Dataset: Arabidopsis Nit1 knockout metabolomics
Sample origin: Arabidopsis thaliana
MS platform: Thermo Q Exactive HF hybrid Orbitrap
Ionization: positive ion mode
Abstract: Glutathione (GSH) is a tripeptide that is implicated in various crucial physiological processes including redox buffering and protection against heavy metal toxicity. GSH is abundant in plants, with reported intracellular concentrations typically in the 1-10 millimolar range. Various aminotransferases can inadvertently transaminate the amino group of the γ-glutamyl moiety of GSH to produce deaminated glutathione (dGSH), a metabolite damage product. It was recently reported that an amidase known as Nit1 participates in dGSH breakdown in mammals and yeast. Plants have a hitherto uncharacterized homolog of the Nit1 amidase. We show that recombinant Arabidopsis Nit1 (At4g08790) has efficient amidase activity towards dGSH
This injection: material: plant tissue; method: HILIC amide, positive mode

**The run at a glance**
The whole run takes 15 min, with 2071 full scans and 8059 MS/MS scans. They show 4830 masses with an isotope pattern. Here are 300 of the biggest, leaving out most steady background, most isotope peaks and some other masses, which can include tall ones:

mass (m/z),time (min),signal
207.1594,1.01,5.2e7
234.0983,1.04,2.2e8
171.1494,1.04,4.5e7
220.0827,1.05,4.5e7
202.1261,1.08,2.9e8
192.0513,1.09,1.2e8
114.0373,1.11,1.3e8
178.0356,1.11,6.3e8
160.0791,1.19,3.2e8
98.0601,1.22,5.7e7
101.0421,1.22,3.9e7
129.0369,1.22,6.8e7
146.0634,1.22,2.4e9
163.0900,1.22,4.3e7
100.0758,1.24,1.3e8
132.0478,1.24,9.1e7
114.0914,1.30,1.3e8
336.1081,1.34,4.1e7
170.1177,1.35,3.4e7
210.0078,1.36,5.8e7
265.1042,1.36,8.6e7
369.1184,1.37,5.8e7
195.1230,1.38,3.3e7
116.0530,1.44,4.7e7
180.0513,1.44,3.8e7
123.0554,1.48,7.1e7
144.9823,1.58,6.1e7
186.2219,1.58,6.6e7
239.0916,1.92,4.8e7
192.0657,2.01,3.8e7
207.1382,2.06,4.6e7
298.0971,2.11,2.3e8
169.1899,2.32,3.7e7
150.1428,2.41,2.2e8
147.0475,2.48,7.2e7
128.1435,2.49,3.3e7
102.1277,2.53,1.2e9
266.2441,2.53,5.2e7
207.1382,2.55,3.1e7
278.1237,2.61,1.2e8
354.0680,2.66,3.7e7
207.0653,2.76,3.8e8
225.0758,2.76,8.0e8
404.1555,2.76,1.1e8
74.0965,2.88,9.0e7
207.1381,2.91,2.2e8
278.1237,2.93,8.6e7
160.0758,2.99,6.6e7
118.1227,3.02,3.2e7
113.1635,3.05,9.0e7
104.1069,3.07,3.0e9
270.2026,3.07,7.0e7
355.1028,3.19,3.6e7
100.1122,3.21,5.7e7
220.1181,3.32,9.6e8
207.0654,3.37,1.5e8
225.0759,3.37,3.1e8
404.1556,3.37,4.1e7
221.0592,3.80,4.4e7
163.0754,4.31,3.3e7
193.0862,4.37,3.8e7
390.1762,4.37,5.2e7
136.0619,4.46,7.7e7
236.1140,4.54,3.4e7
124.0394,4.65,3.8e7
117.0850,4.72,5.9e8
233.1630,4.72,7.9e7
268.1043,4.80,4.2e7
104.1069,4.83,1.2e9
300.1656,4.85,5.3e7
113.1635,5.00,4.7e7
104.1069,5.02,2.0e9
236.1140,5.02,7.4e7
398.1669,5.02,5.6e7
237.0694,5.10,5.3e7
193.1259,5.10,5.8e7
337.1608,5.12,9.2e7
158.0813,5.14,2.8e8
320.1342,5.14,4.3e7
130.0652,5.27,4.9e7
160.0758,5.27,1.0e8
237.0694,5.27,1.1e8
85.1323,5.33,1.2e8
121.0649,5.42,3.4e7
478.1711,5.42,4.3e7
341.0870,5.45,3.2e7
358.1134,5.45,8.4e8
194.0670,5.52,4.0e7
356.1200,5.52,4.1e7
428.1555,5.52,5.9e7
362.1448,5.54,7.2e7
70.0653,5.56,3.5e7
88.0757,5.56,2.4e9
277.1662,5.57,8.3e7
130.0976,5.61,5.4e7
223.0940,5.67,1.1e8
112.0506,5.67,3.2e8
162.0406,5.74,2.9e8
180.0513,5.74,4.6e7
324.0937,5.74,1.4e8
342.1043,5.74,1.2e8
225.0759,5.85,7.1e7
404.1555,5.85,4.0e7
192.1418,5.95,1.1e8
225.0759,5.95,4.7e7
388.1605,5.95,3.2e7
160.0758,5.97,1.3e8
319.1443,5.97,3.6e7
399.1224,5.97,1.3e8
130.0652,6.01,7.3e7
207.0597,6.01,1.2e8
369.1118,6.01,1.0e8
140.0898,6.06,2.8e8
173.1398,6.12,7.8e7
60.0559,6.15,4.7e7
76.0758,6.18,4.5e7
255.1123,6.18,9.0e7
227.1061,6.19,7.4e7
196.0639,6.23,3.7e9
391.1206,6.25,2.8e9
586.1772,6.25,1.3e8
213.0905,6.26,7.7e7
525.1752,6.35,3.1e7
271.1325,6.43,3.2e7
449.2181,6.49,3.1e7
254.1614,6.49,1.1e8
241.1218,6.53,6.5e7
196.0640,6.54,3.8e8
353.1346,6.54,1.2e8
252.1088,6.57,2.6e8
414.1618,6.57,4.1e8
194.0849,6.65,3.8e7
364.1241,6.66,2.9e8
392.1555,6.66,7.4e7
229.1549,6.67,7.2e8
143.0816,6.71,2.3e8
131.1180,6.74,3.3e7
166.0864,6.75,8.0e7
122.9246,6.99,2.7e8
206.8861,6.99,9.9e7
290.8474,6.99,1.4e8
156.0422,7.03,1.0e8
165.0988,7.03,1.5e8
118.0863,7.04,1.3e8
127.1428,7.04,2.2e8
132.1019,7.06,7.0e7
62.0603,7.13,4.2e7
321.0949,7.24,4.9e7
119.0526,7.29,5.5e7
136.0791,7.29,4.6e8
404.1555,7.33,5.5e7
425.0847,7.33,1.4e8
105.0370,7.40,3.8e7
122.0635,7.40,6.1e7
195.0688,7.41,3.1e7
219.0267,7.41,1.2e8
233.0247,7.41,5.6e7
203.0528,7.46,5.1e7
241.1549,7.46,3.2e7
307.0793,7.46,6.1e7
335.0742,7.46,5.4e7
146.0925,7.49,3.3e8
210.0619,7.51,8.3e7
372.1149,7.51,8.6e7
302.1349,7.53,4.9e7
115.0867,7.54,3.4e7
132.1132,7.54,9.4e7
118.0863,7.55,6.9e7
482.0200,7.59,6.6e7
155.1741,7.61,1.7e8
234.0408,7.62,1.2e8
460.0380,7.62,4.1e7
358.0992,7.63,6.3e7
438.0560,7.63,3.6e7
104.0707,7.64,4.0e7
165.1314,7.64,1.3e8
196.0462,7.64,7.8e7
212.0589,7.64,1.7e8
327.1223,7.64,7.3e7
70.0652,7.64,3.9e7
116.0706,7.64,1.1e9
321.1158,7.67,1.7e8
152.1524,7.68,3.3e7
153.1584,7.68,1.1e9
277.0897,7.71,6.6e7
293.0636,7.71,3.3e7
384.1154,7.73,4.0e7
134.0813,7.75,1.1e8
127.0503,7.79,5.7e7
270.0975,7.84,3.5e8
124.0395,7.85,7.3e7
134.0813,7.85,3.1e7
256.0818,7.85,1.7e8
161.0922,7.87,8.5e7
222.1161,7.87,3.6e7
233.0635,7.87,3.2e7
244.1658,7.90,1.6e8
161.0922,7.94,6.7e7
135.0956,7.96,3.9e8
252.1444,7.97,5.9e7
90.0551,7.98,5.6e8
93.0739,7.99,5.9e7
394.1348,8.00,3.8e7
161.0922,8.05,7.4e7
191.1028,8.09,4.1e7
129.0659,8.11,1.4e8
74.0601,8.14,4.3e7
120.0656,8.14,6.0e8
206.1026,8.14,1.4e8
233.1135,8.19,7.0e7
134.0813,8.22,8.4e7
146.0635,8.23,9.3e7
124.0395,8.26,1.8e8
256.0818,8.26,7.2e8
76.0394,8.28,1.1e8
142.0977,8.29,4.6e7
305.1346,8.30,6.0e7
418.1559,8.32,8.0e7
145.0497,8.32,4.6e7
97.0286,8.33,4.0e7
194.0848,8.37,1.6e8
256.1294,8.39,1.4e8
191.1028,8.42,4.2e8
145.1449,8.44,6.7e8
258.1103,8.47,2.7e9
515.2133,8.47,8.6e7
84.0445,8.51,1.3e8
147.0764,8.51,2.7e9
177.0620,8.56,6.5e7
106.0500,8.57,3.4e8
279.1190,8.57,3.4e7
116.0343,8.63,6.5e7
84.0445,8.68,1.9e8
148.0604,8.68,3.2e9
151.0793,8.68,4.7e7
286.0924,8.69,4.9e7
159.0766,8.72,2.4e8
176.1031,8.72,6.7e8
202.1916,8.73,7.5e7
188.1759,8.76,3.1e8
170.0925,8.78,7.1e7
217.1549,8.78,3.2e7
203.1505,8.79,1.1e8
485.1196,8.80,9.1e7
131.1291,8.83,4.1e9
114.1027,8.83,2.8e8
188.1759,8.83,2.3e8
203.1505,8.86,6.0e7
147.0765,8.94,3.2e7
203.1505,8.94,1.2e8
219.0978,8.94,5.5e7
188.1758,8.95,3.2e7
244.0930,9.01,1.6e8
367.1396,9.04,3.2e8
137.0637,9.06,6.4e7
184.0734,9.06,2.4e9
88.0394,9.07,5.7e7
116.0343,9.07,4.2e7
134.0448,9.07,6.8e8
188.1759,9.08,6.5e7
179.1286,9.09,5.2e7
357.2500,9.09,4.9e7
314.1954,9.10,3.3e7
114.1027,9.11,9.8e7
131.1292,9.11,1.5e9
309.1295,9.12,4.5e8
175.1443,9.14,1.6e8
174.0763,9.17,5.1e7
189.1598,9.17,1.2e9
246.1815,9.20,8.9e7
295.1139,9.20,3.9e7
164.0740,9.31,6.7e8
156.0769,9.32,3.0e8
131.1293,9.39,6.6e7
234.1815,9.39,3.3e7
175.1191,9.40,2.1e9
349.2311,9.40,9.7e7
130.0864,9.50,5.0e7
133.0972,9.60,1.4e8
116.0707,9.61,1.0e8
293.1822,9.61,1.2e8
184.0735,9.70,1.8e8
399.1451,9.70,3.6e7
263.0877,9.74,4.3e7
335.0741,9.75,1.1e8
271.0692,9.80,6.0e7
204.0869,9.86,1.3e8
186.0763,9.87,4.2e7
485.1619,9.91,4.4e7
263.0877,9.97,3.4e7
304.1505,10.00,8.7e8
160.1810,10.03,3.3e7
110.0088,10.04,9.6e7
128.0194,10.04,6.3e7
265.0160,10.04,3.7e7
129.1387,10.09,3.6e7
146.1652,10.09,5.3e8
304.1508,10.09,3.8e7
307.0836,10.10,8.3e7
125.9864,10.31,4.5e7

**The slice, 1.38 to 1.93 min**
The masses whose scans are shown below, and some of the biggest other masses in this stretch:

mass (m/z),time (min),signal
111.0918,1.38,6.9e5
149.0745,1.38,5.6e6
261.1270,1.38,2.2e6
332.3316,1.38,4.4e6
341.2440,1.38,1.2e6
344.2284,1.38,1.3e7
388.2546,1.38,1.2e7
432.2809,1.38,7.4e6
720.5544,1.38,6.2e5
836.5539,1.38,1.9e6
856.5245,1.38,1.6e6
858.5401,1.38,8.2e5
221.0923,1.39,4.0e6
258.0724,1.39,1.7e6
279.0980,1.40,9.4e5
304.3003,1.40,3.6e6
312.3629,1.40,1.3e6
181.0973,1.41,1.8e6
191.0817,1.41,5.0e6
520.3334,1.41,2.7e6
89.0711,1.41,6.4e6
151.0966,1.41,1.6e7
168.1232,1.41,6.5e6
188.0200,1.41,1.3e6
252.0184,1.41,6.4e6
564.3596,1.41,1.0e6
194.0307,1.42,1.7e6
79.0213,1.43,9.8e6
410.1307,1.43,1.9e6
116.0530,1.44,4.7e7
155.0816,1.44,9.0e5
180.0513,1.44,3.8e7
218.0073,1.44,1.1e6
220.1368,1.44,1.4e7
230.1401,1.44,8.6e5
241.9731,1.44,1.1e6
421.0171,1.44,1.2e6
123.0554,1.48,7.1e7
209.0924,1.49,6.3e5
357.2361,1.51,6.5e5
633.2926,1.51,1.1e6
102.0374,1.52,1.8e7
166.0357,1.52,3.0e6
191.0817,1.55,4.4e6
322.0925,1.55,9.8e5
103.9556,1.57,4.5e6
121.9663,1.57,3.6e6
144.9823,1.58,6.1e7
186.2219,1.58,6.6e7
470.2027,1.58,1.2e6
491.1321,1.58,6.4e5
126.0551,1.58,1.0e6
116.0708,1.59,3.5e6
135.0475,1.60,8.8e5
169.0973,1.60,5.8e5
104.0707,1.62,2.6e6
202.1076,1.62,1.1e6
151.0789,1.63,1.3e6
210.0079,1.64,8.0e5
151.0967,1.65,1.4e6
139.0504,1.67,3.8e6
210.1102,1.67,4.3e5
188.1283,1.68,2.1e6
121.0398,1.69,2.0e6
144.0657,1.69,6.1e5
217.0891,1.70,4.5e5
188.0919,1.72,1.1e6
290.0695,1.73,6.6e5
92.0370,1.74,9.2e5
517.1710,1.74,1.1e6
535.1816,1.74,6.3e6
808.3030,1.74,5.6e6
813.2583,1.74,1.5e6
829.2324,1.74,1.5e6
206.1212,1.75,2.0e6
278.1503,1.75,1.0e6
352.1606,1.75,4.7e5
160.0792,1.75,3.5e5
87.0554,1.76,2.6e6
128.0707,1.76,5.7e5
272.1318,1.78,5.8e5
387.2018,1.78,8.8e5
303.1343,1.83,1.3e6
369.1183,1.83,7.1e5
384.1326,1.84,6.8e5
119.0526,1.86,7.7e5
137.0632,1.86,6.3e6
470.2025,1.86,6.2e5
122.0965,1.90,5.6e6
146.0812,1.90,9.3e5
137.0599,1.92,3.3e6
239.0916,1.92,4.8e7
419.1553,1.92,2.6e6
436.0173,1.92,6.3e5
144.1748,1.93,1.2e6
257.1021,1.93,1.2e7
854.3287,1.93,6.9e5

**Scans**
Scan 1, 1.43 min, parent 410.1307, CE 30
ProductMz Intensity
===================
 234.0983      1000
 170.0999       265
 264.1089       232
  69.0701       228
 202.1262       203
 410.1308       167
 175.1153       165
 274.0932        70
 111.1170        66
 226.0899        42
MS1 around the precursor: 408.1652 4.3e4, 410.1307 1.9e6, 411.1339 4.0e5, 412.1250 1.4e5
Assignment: Candidate ion formulas, none certain: C16H28NO7S2+, score 0.17. Neutral losses: C6H8O6 to 234.0983. By mass alone: 111.1170 C8H15+, 69.0701 C5H9+.

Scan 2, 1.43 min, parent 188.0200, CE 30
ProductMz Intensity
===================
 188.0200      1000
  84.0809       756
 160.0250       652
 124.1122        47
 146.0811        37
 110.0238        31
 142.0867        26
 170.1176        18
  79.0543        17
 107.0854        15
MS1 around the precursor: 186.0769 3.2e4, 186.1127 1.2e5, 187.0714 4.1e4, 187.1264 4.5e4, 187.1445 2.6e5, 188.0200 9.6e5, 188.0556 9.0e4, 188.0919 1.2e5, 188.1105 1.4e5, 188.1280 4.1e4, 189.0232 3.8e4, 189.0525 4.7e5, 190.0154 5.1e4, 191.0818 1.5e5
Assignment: Candidate ion formulas, none certain: C7H10NOS2+, score 0.78. Top candidate: [M+H]+ of C7H9NOS2. If C7H10NOS2+: peaks explained: 160.0250 C6H10NS2+, 84.0809 C5H10N+. Neutral losses: CO to 160.0250.

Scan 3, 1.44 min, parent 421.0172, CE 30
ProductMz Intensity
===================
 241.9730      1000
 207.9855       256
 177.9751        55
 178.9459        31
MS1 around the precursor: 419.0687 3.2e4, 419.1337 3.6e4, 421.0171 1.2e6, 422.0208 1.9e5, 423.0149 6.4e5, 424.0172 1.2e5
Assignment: Likely inorganic or metal-containing ion.

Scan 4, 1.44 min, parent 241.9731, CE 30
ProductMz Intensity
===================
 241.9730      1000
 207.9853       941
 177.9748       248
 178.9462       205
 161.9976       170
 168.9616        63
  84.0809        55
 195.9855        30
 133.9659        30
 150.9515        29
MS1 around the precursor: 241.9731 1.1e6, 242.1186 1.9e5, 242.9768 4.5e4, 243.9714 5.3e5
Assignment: Likely inorganic or metal-containing ion.

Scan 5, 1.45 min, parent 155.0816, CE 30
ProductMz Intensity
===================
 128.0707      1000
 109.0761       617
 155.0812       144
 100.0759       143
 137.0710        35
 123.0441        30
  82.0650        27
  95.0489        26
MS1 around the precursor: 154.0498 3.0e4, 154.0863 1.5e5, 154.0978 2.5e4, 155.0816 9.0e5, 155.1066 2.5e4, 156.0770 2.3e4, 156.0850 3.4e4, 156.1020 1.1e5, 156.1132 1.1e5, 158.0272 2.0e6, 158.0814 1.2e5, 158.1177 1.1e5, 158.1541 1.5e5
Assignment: [M+H]+ of C7H10N2O2, probably 1-(cyanomethyl)pyrrolidine-2-carboxylic acid, N#CCN1CCCC1C(=O)O. Likely class: Carboxylic acids and derivatives.
Peak formulas, by exact mass:
  100.0759: C5H10NO+ loss of C2HNO
  109.0761: C6H9N2+ loss of CH2O2
  128.0707: C6H10NO2+ loss of HCN
  155.0812: C7H11N2O2+ (precursor)
Structure candidates for C7H10N2O2 [M+H]+, most likely first:
  0.71 1-(cyanomethyl)pyrrolidine-2-carboxylic acid, N#CCN1CCCC1C(=O)O
  0.29 something else

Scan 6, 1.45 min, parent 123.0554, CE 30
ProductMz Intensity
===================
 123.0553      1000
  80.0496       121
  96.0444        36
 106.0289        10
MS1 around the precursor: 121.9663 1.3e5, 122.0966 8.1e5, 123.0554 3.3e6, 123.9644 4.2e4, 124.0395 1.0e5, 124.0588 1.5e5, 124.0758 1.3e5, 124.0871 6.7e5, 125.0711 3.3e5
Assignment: [M+H]+ of C6H6N2O; probably Nicotinamide, NC(=O)c1cccnc1 or a near isomer. Likely class: Pyridines and derivatives.
Peak formulas, by exact mass:
  80.0496: C5H6N+ loss of HNCO
  96.0444: C5H6NO+ loss of HCN
  106.0289: C6H4NO+ loss of NH3
  123.0553: C6H7N2O+ (precursor)
Structure candidates for C6H6N2O [M+H]+, most likely first:
  0.44 Nicotinamide, NC(=O)c1cccnc1
  0.56 something else

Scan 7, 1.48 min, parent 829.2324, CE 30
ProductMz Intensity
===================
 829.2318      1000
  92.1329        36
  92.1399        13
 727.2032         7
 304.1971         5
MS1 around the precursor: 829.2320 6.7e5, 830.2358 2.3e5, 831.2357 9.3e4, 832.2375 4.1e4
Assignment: Composition C38H46KO18+; not identified further. Another ion of the same compound would help confirm this.

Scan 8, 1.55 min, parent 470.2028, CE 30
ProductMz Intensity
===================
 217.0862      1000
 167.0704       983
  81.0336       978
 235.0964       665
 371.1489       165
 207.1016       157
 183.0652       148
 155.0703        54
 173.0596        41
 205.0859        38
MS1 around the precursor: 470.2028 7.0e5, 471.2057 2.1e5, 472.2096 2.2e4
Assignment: Ion C22H32NO10+, likely [M+NH4]+ of C22H28O10; structure open.
Peak formulas, by exact mass:
  81.0336: C5H5O+
  155.0703: C8H11O3+
  167.0704: C9H11O3+
  173.0596: C11H9O2+
  183.0652: C9H11O4+
  207.1016: C12H15O3+
  217.0862: C13H13O3+
  235.0964: C13H15O4+
  371.1489: C21H23O6+

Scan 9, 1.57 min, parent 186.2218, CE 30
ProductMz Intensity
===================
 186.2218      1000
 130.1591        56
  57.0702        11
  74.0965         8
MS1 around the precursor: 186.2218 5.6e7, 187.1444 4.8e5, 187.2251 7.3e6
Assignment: Composition C12H28N+; not identified further.
Peak formulas, by exact mass:
  57.0702: C4H9+
  74.0965: C4H12N+
  130.1591: C8H20N+ loss of C4H8
  186.2218: C12H28N+ (precursor)

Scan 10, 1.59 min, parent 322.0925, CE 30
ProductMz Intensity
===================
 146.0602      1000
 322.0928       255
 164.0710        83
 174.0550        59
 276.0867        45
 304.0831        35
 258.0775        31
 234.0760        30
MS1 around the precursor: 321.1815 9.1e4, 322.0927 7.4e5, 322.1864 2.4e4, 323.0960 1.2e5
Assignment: Composition C15H16NO7+; not identified further.
Peak formulas, by exact mass:
  146.0602: C9H8NO+
  164.0710: C9H10NO2+
  174.0550: C10H8NO2+
  276.0867: C14H14NO5+ loss of CH2O2
  322.0928: C15H16NO7+ (precursor)
Structure candidates, most likely first:
  0.08 O=C1OC2C(O)COC2(O)C1(O)Cc1c[nH]c2cccc(O)c12 as [M+H]+ (in silico)
  0.03 O=C(OC1=C(CO)N=C2C=CC=CC21)C1OC(O)(CO)C(O)C1O as [M+H-H2O]+
  0.89 something else

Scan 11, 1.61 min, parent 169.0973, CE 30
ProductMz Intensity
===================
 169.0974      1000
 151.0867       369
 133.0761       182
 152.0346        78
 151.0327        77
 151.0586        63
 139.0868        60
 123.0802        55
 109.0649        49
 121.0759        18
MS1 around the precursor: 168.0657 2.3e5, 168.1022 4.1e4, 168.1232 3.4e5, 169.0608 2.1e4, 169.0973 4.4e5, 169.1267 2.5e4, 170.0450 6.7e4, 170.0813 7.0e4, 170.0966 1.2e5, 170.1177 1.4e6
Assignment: Ion C8H13N2O2+, likely [M+H]+ of C8H12N2O2; structure open.
Peak formulas, by exact mass:
  109.0649: C7H9O+ loss of CH4N2O
  121.0759: C7H9N2+ loss of CH4O2
  133.0761: C8H9N2+ loss of 2 H2O
  139.0868: C7H11N2O+ loss of CH2O
  151.0867: C8H11N2O+ loss of H2O
  169.0974: C8H13N2O2+ (precursor)
Structure candidates for C8H12N2O2 [M+H]+, most likely first:
  0.34 2-[5-(2-hydroxyethyl)pyrazin-2-yl]ethanol, OCCc1cnc(CCO)cn1
  0.25 2-[3-(2-hydroxyethyl)pyrazin-2-yl]ethanol, OCCc1nccnc1CCO
  0.41 something else

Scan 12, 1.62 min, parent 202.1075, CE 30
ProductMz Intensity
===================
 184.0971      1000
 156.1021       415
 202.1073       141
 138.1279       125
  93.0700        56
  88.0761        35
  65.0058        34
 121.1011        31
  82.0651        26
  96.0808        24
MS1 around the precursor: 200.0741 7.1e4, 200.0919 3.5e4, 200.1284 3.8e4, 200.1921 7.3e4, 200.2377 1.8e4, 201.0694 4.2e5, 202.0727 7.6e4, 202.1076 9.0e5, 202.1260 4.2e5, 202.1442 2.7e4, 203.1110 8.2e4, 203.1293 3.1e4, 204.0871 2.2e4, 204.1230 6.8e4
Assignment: Ion C9H16NO4+, likely [M+H]+ of C9H15NO4; structure open.
Peak formulas, by exact mass:
  93.0700: C7H9+
  156.1021: C8H14NO2+ loss of CH2O2
  184.0971: C9H14NO3+ loss of H2O
  202.1073: C9H16NO4+ (precursor)

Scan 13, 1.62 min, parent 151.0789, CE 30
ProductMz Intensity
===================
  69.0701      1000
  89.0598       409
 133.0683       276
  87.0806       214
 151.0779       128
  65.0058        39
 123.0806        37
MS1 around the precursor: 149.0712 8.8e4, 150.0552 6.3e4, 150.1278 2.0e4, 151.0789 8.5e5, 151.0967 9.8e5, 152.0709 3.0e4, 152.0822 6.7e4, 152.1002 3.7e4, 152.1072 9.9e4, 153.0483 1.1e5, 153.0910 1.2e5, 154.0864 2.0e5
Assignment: Ion C6H15O2S+, likely [M+H]+ of C6H14O2S; structure open.
Peak formulas, by exact mass:
  69.0701: C5H9+
  87.0806: C5H11O+ loss of CH4OS
  89.0598: C4H9O2+ loss of C2H6S
  133.0683: C6H13OS+ loss of H2O
  151.0779: C6H15O2S+ (precursor)
Structure candidates for C6H14O2S [M+H]+, most likely first:
  0.19 5-methylsulfinylpentan-1-ol, CS(=O)CCCCCO
  0.07 2-methyl-4-methylsulfinylbutan-2-ol, CS(=O)CCC(C)(C)O
  0.03 CC(O)CCC[S+](C)[O-] (in silico)
  0.03 CCCC(O)C[S+](C)[O-] (in silico)
  0.68 something else

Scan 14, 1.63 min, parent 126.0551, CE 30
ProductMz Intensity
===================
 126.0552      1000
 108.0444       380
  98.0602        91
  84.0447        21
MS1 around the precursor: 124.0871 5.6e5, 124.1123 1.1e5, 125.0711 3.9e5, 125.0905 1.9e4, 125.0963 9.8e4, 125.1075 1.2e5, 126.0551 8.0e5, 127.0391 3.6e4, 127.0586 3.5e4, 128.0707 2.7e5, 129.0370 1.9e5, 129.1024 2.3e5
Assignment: Ion C6H8NO2+, likely [M+H]+ of C6H7NO2; structure open.
Peak formulas, by exact mass:
  84.0447: C4H6NO+ loss of C2H2O
  98.0602: C5H8NO+ loss of CO
  108.0444: C6H6NO+ loss of H2O
  126.0552: C6H8NO2+ (precursor)
Structure candidates for C6H7NO2 [M+H]+, most likely first:
  0.18 4-Aminocatechol, Nc1ccc(O)c(O)c1
  0.03 3-aminobenzene-1,2-diol, Nc1cccc(O)c1O
  0.79 something else

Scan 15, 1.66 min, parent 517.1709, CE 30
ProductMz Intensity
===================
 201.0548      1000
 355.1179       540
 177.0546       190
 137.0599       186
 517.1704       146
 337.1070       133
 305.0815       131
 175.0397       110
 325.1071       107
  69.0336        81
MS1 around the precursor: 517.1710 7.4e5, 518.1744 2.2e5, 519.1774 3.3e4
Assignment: Composition C26H29O11+; not identified further.
Peak formulas, by exact mass:
  69.0336: C4H5O+
  137.0599: C8H9O2+
  175.0397: C10H7O3+
  177.0546: C10H9O3+
  201.0548: C12H9O3+
  305.0815: C19H13O4+
  325.1071: C19H17O5+
  337.1070: C20H17O5+
  355.1179: C20H19O6+
  517.1704: C26H29O11+ (precursor)

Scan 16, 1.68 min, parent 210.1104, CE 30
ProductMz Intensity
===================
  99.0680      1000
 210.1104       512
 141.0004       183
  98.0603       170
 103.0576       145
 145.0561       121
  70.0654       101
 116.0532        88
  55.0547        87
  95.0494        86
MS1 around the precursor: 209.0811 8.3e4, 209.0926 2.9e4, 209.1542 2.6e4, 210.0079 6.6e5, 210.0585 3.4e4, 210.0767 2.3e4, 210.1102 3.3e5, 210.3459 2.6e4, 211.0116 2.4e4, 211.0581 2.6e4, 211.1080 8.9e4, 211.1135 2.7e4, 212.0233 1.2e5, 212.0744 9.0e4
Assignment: Composition C9H17NNaO3+; not identified further. Another ion of the same compound would help confirm this.
Peak formulas, by exact mass:
  55.0547: C4H7+
  70.0654: C4H8N+
  95.0494: C6H7O+
  98.0603: C5H8NO+
  210.1104: C9H17NNaO3+ (precursor)

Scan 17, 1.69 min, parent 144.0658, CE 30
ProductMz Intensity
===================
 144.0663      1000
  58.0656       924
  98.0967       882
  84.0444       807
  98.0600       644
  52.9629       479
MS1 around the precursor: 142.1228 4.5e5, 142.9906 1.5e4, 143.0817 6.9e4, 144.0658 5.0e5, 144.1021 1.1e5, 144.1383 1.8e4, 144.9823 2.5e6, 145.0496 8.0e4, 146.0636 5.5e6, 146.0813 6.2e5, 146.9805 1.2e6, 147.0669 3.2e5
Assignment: Composition C6H10NO3+; not identified further.
Peak formulas, by exact mass:
  58.0656: C3H8N+ loss of C3H2O3
  84.0444: C4H6NO+ loss of C2H4O2
  98.0600: C5H8NO+ loss of CH2O2
  144.0663: C6H10NO3+ (precursor)

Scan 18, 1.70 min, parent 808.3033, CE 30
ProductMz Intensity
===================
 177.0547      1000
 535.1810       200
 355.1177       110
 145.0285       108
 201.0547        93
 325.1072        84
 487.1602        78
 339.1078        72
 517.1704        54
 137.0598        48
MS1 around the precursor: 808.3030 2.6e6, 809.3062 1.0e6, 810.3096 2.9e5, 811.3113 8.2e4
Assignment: This mass peaks at the same time as that of scan 7, and the two masses fit one molecule, C38H46O18, as [M+K]+ there and [M+NH4]+ here. That would make the ion C38H50NO18+.
Peak formulas, by exact mass:
  137.0598: C8H9O2+
  145.0285: C9H5O2+
  177.0547: C10H9O3+
  201.0547: C12H9O3+
  325.1072: C19H17O5+
  339.1078: C16H19O8+
  355.1177: C20H19O6+
  487.1602: C25H27O10+
  517.1704: C26H29O11+
  535.1810: C26H31O12+

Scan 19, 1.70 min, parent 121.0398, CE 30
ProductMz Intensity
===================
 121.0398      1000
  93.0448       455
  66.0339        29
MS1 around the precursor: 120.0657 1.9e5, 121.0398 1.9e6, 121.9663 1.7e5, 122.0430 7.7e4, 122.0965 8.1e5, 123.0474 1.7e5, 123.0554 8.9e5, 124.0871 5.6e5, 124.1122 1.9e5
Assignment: Composition C6H5N2O+; not identified further. This scan alone may not settle the call.
Peak formulas, by exact mass:
  66.0339: C4H4N+ loss of C2HNO
  93.0448: C5H5N2+ loss of CO
  121.0398: C6H5N2O+ (precursor)
Structure candidates for C6H4N2O [M+H]+, most likely first:
  0.04 2-formylpyrrole-1-carbonitrile, N#Cn1cccc1C=O
  0.04 pyrrolo[1,2-a]imidazol-5-one, O=C1C=Cc2nccn21
  0.03 5-formyl-1H-pyrrole-2-carbonitrile, N#Cc1ccc(C=O)[nH]1
  0.89 something else

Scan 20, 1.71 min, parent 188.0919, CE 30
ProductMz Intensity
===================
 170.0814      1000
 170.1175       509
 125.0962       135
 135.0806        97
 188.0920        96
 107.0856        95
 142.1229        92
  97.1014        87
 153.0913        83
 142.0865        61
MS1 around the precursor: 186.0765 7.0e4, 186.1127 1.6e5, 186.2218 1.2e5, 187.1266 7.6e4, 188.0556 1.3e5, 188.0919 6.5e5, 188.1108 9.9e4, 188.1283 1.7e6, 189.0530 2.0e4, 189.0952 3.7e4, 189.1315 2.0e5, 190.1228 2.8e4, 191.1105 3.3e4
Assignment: [M+H]+ of C8H13NO4; best candidate, uncertain: 4-morpholin-4-yl-4-oxobutanoic acid, O=C(O)CCC(=O)N1CCOCC1. The spectrum may be mixed.
Peak formulas, by exact mass:
  97.1014: C7H13+ loss of CHNO4
  142.0865: C7H12NO2+ loss of CH2O2
  170.0814: C8H12NO3+ loss of H2O
  188.0920: C8H14NO4+ (precursor)
Structure candidates for C8H13NO4 [M+H]+, most likely first:
  0.53 4-morpholin-4-yl-4-oxobutanoic acid, O=C(O)CCC(=O)N1CCOCC1
  0.47 something else

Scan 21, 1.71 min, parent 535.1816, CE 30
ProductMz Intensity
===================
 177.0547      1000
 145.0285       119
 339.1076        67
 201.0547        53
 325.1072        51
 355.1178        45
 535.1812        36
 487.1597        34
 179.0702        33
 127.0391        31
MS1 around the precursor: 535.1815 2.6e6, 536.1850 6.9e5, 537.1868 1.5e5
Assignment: Elutes with scan 18, which has this ion among its fragments, so it may be a piece broken off in the ion source. From this scan alone: Composition C26H31O12+; not identified further.
Peak formulas, by exact mass:
  145.0285: C9H5O2+
  177.0547: C10H9O3+
  201.0547: C12H9O3+
  325.1072: C19H17O5+
  339.1076: C16H19O8+
  355.1178: C20H19O6+
  535.1812: C26H31O12+ (precursor)

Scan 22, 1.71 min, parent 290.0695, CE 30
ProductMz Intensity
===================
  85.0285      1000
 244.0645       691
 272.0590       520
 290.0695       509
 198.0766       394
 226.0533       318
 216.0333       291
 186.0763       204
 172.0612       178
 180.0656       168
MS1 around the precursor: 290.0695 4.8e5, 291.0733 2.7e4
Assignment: Ion C11H16NO6S+, likely [M+H]+ of C11H15NO6S; structure open. Likely class: Carboxylic acids and derivatives.
Peak formulas, by exact mass:
  85.0285: C4H5O2+
  172.0612: C7H10NO4+
  180.0656: C9H10NO3+
  186.0763: C8H12NO4+
  198.0766: C9H12NO4+ loss of C2H4O2S
  216.0333: C8H10NO4S+ loss of C3H6O2
  226.0533: C10H12NO3S+ loss of CH2O2 + H2O
  244.0645: C10H14NO4S+ loss of CH2O2
  272.0590: C11H14NO5S+ loss of H2O
  290.0695: C11H16NO6S+ (precursor)

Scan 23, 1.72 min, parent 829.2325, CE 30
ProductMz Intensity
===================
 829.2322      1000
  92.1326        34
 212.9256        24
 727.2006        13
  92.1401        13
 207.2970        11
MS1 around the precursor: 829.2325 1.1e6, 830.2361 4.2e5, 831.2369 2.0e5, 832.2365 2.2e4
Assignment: Elutes with scan 18, and together they fit one molecule, C38H46O18, as [M+NH4]+ there and [M+K]+ here. So this ion is probably C38H46KO18+.

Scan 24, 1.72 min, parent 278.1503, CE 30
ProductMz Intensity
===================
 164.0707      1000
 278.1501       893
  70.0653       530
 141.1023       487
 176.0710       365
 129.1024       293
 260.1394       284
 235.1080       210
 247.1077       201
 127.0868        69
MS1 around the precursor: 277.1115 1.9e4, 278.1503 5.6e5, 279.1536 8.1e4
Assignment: Ion C14H20N3O3+, likely [M+H]+ of C14H19N3O3; structure open.
Peak formulas, by exact mass:
  70.0653: C4H8N+
  127.0868: C6H11N2O+
  129.1024: C6H13N2O+
  141.1023: C7H13N2O+
  164.0707: C9H10NO2+
  176.0710: C10H10NO2+
  235.1080: C12H15N2O3+ loss of C2H5N
  247.1077: C13H15N2O3+ loss of CH5N
  260.1394: C14H18N3O2+ loss of H2O
  278.1501: C14H20N3O3+ (precursor)

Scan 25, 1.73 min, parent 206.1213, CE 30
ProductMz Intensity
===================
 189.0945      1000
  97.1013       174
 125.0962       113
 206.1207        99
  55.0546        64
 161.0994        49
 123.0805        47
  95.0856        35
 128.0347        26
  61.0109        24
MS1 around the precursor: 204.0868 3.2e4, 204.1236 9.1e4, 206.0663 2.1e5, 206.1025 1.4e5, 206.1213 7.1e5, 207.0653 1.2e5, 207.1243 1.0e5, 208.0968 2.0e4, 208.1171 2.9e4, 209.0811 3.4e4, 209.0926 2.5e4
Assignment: Composition C9H20NO2S+; not identified further.
Peak formulas, by exact mass:
  55.0546: C4H7+
  97.1013: C7H13+
  123.0805: C8H11O+
  125.0962: C8H13O+
  161.0994: C8H17OS+ loss of CH3NO
  189.0945: C9H17O2S+ loss of NH3
  206.1207: C9H20NO2S+ (precursor)

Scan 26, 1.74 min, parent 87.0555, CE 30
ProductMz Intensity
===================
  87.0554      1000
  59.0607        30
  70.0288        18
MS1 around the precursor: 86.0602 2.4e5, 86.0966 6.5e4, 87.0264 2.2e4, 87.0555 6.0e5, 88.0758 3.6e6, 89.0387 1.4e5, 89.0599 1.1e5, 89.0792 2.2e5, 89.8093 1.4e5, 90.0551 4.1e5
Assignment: Ion C3H7N2O+, likely [M+H]+ of C3H6N2O; structure open.
Peak formulas, by exact mass:
  59.0607: C2H7N2+ loss of CO
  70.0288: C3H4NO+ loss of NH3
  87.0554: C3H7N2O+ (precursor)

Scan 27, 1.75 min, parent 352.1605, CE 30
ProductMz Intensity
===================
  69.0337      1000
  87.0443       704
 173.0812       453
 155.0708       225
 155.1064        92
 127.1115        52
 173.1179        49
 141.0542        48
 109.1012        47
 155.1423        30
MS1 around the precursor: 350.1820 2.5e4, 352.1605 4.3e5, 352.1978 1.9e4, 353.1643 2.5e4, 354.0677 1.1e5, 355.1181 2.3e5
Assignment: Composition C14H26NO9+; not identified further.
Peak formulas, by exact mass:
  69.0337: C4H5O+
  87.0443: C4H7O2+
  109.1012: C8H13+
  127.1115: C8H15O+
  141.0542: C7H9O3+
  155.0708: C8H11O3+
  155.1064: C9H15O2+
  173.0812: C8H13O4+
  173.1179: C9H17O3+

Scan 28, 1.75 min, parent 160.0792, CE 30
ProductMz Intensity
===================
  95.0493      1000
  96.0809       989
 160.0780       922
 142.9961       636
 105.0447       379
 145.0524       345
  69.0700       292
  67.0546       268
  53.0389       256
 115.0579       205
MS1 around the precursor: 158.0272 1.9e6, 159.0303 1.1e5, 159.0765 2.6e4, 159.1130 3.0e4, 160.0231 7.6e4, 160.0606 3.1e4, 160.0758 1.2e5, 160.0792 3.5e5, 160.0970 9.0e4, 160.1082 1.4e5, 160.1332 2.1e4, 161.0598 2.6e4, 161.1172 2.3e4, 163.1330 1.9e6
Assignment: [M+H]+ of C7H13NOS; a weak lead is 6-methylsulfinylhexanenitrile, C[S+]([O-])CCCCCC#N or something close to it. The spectrum may be mixed.
Peak formulas, by exact mass:
  53.0389: C4H5+
  67.0546: C5H7+ loss of C2H7NOS
  69.0700: C5H9+ loss of C2H5NOS
  95.0493: C6H7O+
  96.0809: C6H10N+ loss of CH4OS
  115.0579: C6H11S+ loss of CH3NO
  160.0780: C7H14NOS+ (precursor)
Structure candidates for C7H13NOS [M+H]+, most likely first:
  0.36 6-methylsulfinylhexanenitrile, C[S+]([O-])CCCCCC#N
  0.07 6-(methylthio)hexanenitrile oxide, CSCCCCCC#[N+][O-]
  0.57 something else

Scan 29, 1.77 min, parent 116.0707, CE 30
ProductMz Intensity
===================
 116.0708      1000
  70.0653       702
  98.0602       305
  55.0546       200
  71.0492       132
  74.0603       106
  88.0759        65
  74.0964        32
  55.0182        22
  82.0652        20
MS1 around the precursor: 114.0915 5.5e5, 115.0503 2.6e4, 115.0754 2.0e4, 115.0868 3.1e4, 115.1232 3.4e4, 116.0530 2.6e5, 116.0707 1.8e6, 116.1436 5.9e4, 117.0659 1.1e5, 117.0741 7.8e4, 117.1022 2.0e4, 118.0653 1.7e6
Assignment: Ion C5H10NO2+, likely [M+H]+ of C5H9NO2; structure open.
Peak formulas, by exact mass:
  55.0546: C4H7+ loss of CH3NO2
  70.0653: C4H8N+ loss of CH2O2
  71.0492: C4H7O+ loss of CH3NO
  74.0603: C3H8NO+ loss of C2H2O
  88.0759: C4H10NO+ loss of CO
  98.0602: C5H8NO+ loss of H2O
  116.0708: C5H10NO2+ (precursor)
Structure candidates for C5H9NO2 [M+H]+, most likely first:
  0.10 3-hydroxypiperidin-2-one, O=C1NCCCC1O
  0.03 1-hydroxy-3-methylpyrrolidin-2-one, CC1CCN(O)C1=O
  0.87 something else

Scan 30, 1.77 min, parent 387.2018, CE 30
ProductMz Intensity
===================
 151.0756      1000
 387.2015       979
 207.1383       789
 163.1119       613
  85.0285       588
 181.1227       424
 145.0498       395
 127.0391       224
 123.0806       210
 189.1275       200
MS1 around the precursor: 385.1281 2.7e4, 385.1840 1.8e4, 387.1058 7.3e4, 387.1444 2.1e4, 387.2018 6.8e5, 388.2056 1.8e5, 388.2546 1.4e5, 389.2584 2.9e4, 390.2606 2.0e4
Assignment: Composition C19H31O8+; not identified further.
Peak formulas, by exact mass:
  85.0285: C4H5O2+
  123.0806: C8H11O+
  127.0391: C6H7O3+
  145.0498: C6H9O4+
  151.0756: C9H11O2+
  163.1119: C11H15O+
  181.1227: C11H17O2+
  189.1275: C13H17O+
  207.1383: C13H19O2+
  387.2015: C19H31O8+ (precursor)

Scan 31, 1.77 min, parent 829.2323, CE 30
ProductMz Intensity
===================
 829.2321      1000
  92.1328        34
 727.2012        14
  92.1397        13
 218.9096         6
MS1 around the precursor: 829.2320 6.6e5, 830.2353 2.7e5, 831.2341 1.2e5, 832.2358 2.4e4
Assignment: Appears at about the same time as scan 18, and together they fit one molecule, C38H46O18, as [M+NH4]+ there and [M+K]+ here. The ion is then C38H46KO18+.

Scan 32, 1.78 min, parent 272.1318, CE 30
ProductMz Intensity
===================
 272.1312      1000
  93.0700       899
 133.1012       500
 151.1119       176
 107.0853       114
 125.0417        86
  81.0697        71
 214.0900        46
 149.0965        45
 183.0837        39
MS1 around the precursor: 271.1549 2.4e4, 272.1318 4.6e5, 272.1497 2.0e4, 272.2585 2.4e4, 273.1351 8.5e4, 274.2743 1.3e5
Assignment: Tentative composition C13H22NO3S+.
Peak formulas, by exact mass:
  81.0697: C6H9+
  93.0700: C7H9+
  107.0853: C8H11+
  125.0417: C7H9S+
  133.1012: C10H13+
  149.0965: C10H13O+
  151.1119: C10H15O+
  183.0837: C10H15OS+ loss of C3H7NO2
  214.0900: C10H16NO2S+ loss of C3H6O
  272.1312: C13H22NO3S+ (precursor)

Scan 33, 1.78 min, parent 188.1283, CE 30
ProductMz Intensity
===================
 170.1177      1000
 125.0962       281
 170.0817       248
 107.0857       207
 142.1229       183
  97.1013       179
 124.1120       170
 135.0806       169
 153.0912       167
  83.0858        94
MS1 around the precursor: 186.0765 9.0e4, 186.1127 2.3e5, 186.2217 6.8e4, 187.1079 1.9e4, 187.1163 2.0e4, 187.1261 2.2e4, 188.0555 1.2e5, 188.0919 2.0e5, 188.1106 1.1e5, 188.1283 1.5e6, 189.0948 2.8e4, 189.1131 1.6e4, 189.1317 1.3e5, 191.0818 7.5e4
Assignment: Ion C9H18NO3+, likely [M+H]+ of C9H17NO3; structure open.
Peak formulas, by exact mass:
  83.0858: C6H11+
  97.1013: C7H13+ loss of C2H5NO3
  107.0857: C8H11+
  124.1120: C8H14N+ loss of CH2O2 + H2O
  125.0962: C8H13O+ loss of CH5NO2
  135.0806: C9H11O+ loss of 2 H2O + NH3
  142.1229: C8H16NO+ loss of CH2O2
  153.0912: C9H13O2+ loss of H2O + NH3
  170.1177: C9H16NO2+ loss of H2O
Structure candidates for C9H17NO3 [M+H]+, most likely first:
  0.35 9-amino-9-oxononanoic acid, NC(=O)CCCCCCCC(=O)O
  0.07 8-amino-7-oxononanoic acid, CC(N)C(=O)CCCCCC(=O)O
  0.05 8-amino-2-methyl-8-oxooctanoic acid, CC(CCCCCC(N)=O)C(=O)O
  0.53 something else

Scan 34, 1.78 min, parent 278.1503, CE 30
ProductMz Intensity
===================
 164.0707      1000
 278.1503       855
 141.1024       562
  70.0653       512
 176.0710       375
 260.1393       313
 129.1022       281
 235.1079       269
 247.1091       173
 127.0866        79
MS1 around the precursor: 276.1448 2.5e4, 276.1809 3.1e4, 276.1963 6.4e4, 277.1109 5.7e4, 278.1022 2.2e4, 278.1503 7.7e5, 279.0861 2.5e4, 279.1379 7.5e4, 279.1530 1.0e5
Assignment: Ion C14H20N3O3+, likely [M+H]+ of C14H19N3O3; structure open.
Peak formulas, by exact mass:
  70.0653: C4H8N+
  127.0866: C6H11N2O+
  129.1022: C6H13N2O+
  141.1024: C7H13N2O+
  164.0707: C9H10NO2+
  176.0710: C10H10NO2+
  235.1079: C12H15N2O3+ loss of C2H5N
  260.1393: C14H18N3O2+ loss of H2O
  278.1503: C14H20N3O3+ (precursor)

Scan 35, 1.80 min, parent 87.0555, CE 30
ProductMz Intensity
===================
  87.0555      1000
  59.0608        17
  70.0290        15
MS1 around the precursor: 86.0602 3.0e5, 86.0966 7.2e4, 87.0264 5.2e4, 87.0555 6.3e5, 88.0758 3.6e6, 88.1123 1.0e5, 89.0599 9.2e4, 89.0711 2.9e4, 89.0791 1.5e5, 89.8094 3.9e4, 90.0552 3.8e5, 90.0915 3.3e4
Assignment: Ion C3H7N2O+, likely [M+H]+ of C3H6N2O; structure open.
Peak formulas, by exact mass:
  59.0608: C2H7N2+ loss of CO
  70.0290: C3H4NO+ loss of NH3
  87.0555: C3H7N2O+ (precursor)

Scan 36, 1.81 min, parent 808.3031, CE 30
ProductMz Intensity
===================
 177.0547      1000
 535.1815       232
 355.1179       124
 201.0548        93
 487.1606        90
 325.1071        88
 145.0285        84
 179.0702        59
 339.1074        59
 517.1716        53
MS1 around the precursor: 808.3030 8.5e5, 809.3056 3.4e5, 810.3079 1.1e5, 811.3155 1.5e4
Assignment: This mass peaks at the same time as that of scan 7, and together they fit one molecule, C38H46O18, as [M+K]+ there and [M+NH4]+ here. The ion is then C38H50NO18+.
Peak formulas, by exact mass:
  145.0285: C9H5O2+
  177.0547: C10H9O3+
  179.0702: C10H11O3+
  201.0548: C12H9O3+
  325.1071: C19H17O5+
  339.1074: C16H19O8+
  355.1179: C20H19O6+
  487.1606: C25H27O10+
  517.1716: C26H29O11+
  535.1815: C26H31O12+

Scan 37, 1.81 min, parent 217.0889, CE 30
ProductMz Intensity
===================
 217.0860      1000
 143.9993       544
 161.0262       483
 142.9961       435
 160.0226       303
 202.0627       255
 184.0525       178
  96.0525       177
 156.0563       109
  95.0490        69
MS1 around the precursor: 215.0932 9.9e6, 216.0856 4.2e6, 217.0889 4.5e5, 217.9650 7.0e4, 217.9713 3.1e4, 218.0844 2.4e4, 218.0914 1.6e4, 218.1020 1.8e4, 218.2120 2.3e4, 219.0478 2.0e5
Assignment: Likely magnesium adduct ion: MgC4H16N3O4Na+.

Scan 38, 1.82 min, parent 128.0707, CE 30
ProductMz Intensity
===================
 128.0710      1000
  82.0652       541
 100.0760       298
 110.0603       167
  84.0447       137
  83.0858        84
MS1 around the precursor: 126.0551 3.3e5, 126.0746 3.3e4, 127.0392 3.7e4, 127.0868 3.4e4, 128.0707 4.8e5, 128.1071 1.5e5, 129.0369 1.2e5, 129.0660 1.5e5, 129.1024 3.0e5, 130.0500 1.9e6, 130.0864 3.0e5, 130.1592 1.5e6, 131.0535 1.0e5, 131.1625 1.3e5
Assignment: Ion C6H10NO2+, likely [M+H]+ of C6H9NO2; structure open.
Peak formulas, by exact mass:
  82.0652: C5H8N+ loss of CH2O2
  84.0447: C4H6NO+ loss of C2H4O
  100.0760: C5H10NO+ loss of CO
  110.0603: C6H8NO+ loss of H2O
  128.0710: C6H10NO2+ (precursor)

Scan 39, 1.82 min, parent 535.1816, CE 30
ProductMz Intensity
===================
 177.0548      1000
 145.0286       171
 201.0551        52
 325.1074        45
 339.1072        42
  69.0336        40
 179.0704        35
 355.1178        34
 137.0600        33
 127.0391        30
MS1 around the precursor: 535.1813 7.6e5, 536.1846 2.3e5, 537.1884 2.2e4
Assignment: Appears at about the same time as scan 18, which has this ion among its fragments, so it may be a piece broken off in the ion source. From this scan alone: Composition C26H31O12+; not identified further.
Peak formulas, by exact mass:
  145.0286: C9H5O2+
  177.0548: C10H9O3+
  201.0551: C12H9O3+
  325.1074: C19H17O5+
  339.1072: C16H19O8+

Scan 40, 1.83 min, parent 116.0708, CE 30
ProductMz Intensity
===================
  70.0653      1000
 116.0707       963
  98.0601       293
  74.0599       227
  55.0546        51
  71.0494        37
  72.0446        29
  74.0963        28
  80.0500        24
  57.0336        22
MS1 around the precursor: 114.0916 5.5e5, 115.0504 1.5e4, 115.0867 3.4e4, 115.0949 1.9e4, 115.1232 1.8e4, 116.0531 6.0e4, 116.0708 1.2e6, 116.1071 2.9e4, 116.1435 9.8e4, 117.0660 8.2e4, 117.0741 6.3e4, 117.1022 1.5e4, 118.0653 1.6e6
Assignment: Ion C5H10NO2+, likely [M+H]+ of C5H9NO2; structure open.
Peak formulas, by exact mass:
  55.0546: C4H7+ loss of CH3NO2
  70.0653: C4H8N+ loss of CH2O2
  74.0599: C3H8NO+ loss of C2H2O
  98.0601: C5H8NO+ loss of H2O
  116.0707: C5H10NO2+ (precursor)

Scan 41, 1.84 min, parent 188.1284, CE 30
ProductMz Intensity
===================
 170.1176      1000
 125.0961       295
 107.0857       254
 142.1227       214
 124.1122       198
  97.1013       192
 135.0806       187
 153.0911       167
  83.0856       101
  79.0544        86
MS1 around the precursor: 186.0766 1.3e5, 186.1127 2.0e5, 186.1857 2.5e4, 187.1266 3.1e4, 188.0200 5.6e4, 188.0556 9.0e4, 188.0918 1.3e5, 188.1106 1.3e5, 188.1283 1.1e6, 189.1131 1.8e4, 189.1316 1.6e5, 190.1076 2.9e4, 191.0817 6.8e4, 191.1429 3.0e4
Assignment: Ion C9H18NO3+, likely [M+H]+ of C9H17NO3; structure open. Likely class: Fatty Acyls.
Peak formulas, by exact mass:
  79.0544: C6H7+
  83.0856: C6H11+
  97.1013: C7H13+ loss of C2H5NO3
  107.0857: C8H11+
  124.1122: C8H14N+ loss of CH2O2 + H2O
  125.0961: C8H13O+ loss of CH5NO2
  135.0806: C9H11O+ loss of 2 H2O + NH3
  142.1227: C8H16NO+ loss of CH2O2
  153.0911: C9H13O2+ loss of H2O + NH3
  170.1176: C9H16NO2+ loss of H2O
Structure candidates for C9H17NO3 [M+H]+, most likely first:
  0.35 9-amino-9-oxononanoic acid, NC(=O)CCCCCCCC(=O)O
  0.07 8-amino-7-oxononanoic acid, CC(N)C(=O)CCCCCC(=O)O
  0.05 8-amino-2-methyl-8-oxooctanoic acid, CC(CCCCCC(N)=O)C(=O)O
  0.53 something else

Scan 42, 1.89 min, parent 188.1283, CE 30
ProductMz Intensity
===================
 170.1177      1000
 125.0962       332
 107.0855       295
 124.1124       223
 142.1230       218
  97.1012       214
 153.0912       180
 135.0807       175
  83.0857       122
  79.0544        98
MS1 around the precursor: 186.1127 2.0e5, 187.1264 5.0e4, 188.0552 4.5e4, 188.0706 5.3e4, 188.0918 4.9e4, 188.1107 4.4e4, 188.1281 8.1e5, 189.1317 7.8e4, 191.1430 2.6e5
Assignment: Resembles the [M+H]+ spectrum of Azelaic acid (O=C(O)CCCCCCCC(=O)O, m/z 189.1121); the precursor differs by +HN -O. 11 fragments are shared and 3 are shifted. Formula C9H17NO3, [M+H]+. The link is tentative.
Peak formulas, by exact mass:
  79.0544: C6H7+
  83.0857: C6H11+
  97.1012: C7H13+ loss of C2H5NO3
  107.0855: C8H11+
  124.1124: C8H14N+ loss of CH2O2 + H2O
  125.0962: C8H13O+ loss of CH5NO2
  135.0807: C9H11O+ loss of 2 H2O + NH3
  142.1230: C8H16NO+ loss of CH2O2
  153.0912: C9H13O2+ loss of H2O + NH3
  170.1177: C9H16NO2+ loss of H2O

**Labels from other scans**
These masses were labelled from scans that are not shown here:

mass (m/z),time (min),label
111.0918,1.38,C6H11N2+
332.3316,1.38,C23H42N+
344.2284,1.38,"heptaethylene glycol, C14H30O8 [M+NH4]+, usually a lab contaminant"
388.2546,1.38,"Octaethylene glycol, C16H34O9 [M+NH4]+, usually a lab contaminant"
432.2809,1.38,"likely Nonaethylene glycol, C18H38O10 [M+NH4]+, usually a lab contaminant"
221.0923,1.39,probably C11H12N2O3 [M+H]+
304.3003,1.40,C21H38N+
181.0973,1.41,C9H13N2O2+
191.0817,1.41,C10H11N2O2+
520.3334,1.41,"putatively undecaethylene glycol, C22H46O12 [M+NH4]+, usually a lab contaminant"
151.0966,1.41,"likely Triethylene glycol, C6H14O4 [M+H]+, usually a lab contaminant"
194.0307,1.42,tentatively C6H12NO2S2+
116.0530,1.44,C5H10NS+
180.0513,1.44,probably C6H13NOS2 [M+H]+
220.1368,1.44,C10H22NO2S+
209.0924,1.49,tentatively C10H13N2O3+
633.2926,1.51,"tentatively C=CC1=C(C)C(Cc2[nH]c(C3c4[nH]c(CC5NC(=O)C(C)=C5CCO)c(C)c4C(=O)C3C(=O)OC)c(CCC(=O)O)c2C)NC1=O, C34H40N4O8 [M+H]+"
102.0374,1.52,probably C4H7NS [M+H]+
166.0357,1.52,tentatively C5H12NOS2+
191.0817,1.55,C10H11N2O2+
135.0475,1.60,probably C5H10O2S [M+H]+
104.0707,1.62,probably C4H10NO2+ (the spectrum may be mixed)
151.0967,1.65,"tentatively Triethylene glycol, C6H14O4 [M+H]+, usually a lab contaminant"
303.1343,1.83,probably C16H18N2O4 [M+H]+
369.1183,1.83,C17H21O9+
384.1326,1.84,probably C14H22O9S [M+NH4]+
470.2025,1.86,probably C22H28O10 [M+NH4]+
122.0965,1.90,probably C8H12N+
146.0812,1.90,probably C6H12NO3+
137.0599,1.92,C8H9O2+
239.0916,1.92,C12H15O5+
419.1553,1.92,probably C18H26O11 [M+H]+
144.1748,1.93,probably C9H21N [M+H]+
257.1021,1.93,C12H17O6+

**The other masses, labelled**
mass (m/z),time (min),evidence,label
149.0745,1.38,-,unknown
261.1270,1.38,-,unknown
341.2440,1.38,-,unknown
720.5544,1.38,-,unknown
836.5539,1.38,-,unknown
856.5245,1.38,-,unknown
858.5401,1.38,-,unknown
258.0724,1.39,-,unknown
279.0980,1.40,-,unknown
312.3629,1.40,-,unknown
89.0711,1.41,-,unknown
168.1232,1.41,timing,"probably [M+NH4]+ of the molecule that gives 151.0966 (likely Triethylene glycol), usually a lab contaminant"
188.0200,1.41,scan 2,unknown
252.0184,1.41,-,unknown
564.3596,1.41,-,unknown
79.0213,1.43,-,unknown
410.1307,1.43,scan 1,unknown
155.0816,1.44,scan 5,"likely 1-(cyanomethyl)pyrrolidine-2-carboxylic acid, C7H10N2O2 [M+H]+"
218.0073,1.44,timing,probably [M+K]+ of the molecule that gives 180.0513 (C6H13NOS2)
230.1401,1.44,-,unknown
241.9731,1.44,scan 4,probably an inorganic or metal-containing ion
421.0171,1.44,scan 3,probably an inorganic or metal-containing ion
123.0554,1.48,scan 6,"likely Nicotinamide or an isomer, C6H6N2O [M+H]+"
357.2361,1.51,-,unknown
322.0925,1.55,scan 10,C15H16NO7+
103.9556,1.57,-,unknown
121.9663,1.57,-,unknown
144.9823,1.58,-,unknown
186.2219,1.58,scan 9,C12H28N+
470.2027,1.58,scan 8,probably C22H28O10 [M+NH4]+
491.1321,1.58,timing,probably [M+K]+ of the molecule that gives 470.2027 (C22H28O10)
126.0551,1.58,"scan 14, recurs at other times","probably C6H7NO2 [M+H]+ (perhaps background, or a peak's tail)"
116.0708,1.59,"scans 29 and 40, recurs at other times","probably C5H9NO2 [M+H]+ (perhaps background, or a peak's tail)"
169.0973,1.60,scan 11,probably C8H12N2O2 [M+H]+
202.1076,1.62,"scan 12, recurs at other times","probably C9H15NO4 [M+H]+ (perhaps background, or a peak's tail)"
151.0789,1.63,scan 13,probably C6H14O2S [M+H]+
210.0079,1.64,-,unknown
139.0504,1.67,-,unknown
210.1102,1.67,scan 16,probably C9H17NNaO3+
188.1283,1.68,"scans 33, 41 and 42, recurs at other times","probably C9H17NO3 [M+H]+ (perhaps background, or a peak's tail)"
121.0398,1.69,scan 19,probably C6H5N2O+
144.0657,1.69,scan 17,C6H10NO3+
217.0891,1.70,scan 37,probably a magnesium adduct ion
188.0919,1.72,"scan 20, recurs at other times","tentatively 4-morpholin-4-yl-4-oxobutanoic acid, C8H13NO4 [M+H]+ (the spectrum may be mixed) (perhaps background, or a peak's tail)"
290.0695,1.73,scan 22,probably C11H15NO6S [M+H]+
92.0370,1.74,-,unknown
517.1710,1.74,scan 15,C26H29O11+
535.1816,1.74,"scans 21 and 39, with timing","C26H31O12+, probably an in-source fragment of the molecule that gives 808.3030 (C38H46O18)"
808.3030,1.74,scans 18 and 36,probably C38H46O18 [M+NH4]+
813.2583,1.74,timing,probably [M+Na]+ of the molecule that gives 808.3030 (C38H46O18)
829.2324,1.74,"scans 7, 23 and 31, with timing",probably [M+K]+ of the molecule that gives 808.3030 (C38H46O18)
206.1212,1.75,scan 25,C9H20NO2S+
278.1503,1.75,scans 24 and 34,probably C14H19N3O3 [M+H]+
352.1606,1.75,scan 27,C14H26NO9+
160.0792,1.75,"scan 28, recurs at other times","tentatively 6-methylsulfinylhexanenitrile or an isomer, C7H13NOS [M+H]+ (the spectrum may be mixed) (perhaps background, or a peak's tail)"
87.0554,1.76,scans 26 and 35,probably C3H6N2O [M+H]+
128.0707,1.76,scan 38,probably C6H9NO2 [M+H]+
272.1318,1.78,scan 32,tentatively C13H22NO3S+
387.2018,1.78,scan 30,C19H31O8+
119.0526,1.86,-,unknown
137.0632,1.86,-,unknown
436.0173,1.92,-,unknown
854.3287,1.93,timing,probably [2M+NH4]+ of the molecule that gives 419.1553 (C18H26O11)

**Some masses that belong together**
- At 1.41 min, 2 masses probably come from one molecule, likely Triethylene glycol (C6H14O4), usually a lab contaminant: 151.0966 [M+H]+ and 168.1232 [M+NH4]+.
- At 1.44 min, 2 masses probably come from one molecule, C6H13NOS2: 180.0513 [M+H]+ and 218.0073 [M+K]+.
- At 1.58 min, 2 masses probably come from one molecule, C22H28O10: 470.2027 [M+NH4]+ and 491.1321 [M+K]+.
- At 1.74 min, 4 masses probably come from one molecule, C38H46O18: 808.3030 [M+NH4]+, 813.2583 [M+Na]+, 829.2324 [M+K]+ and 535.1816 fragment.
- At 1.92 min, 2 masses probably come from one molecule, C18H26O11: 419.1553 [M+H]+ and 854.3287 [2M+NH4]+.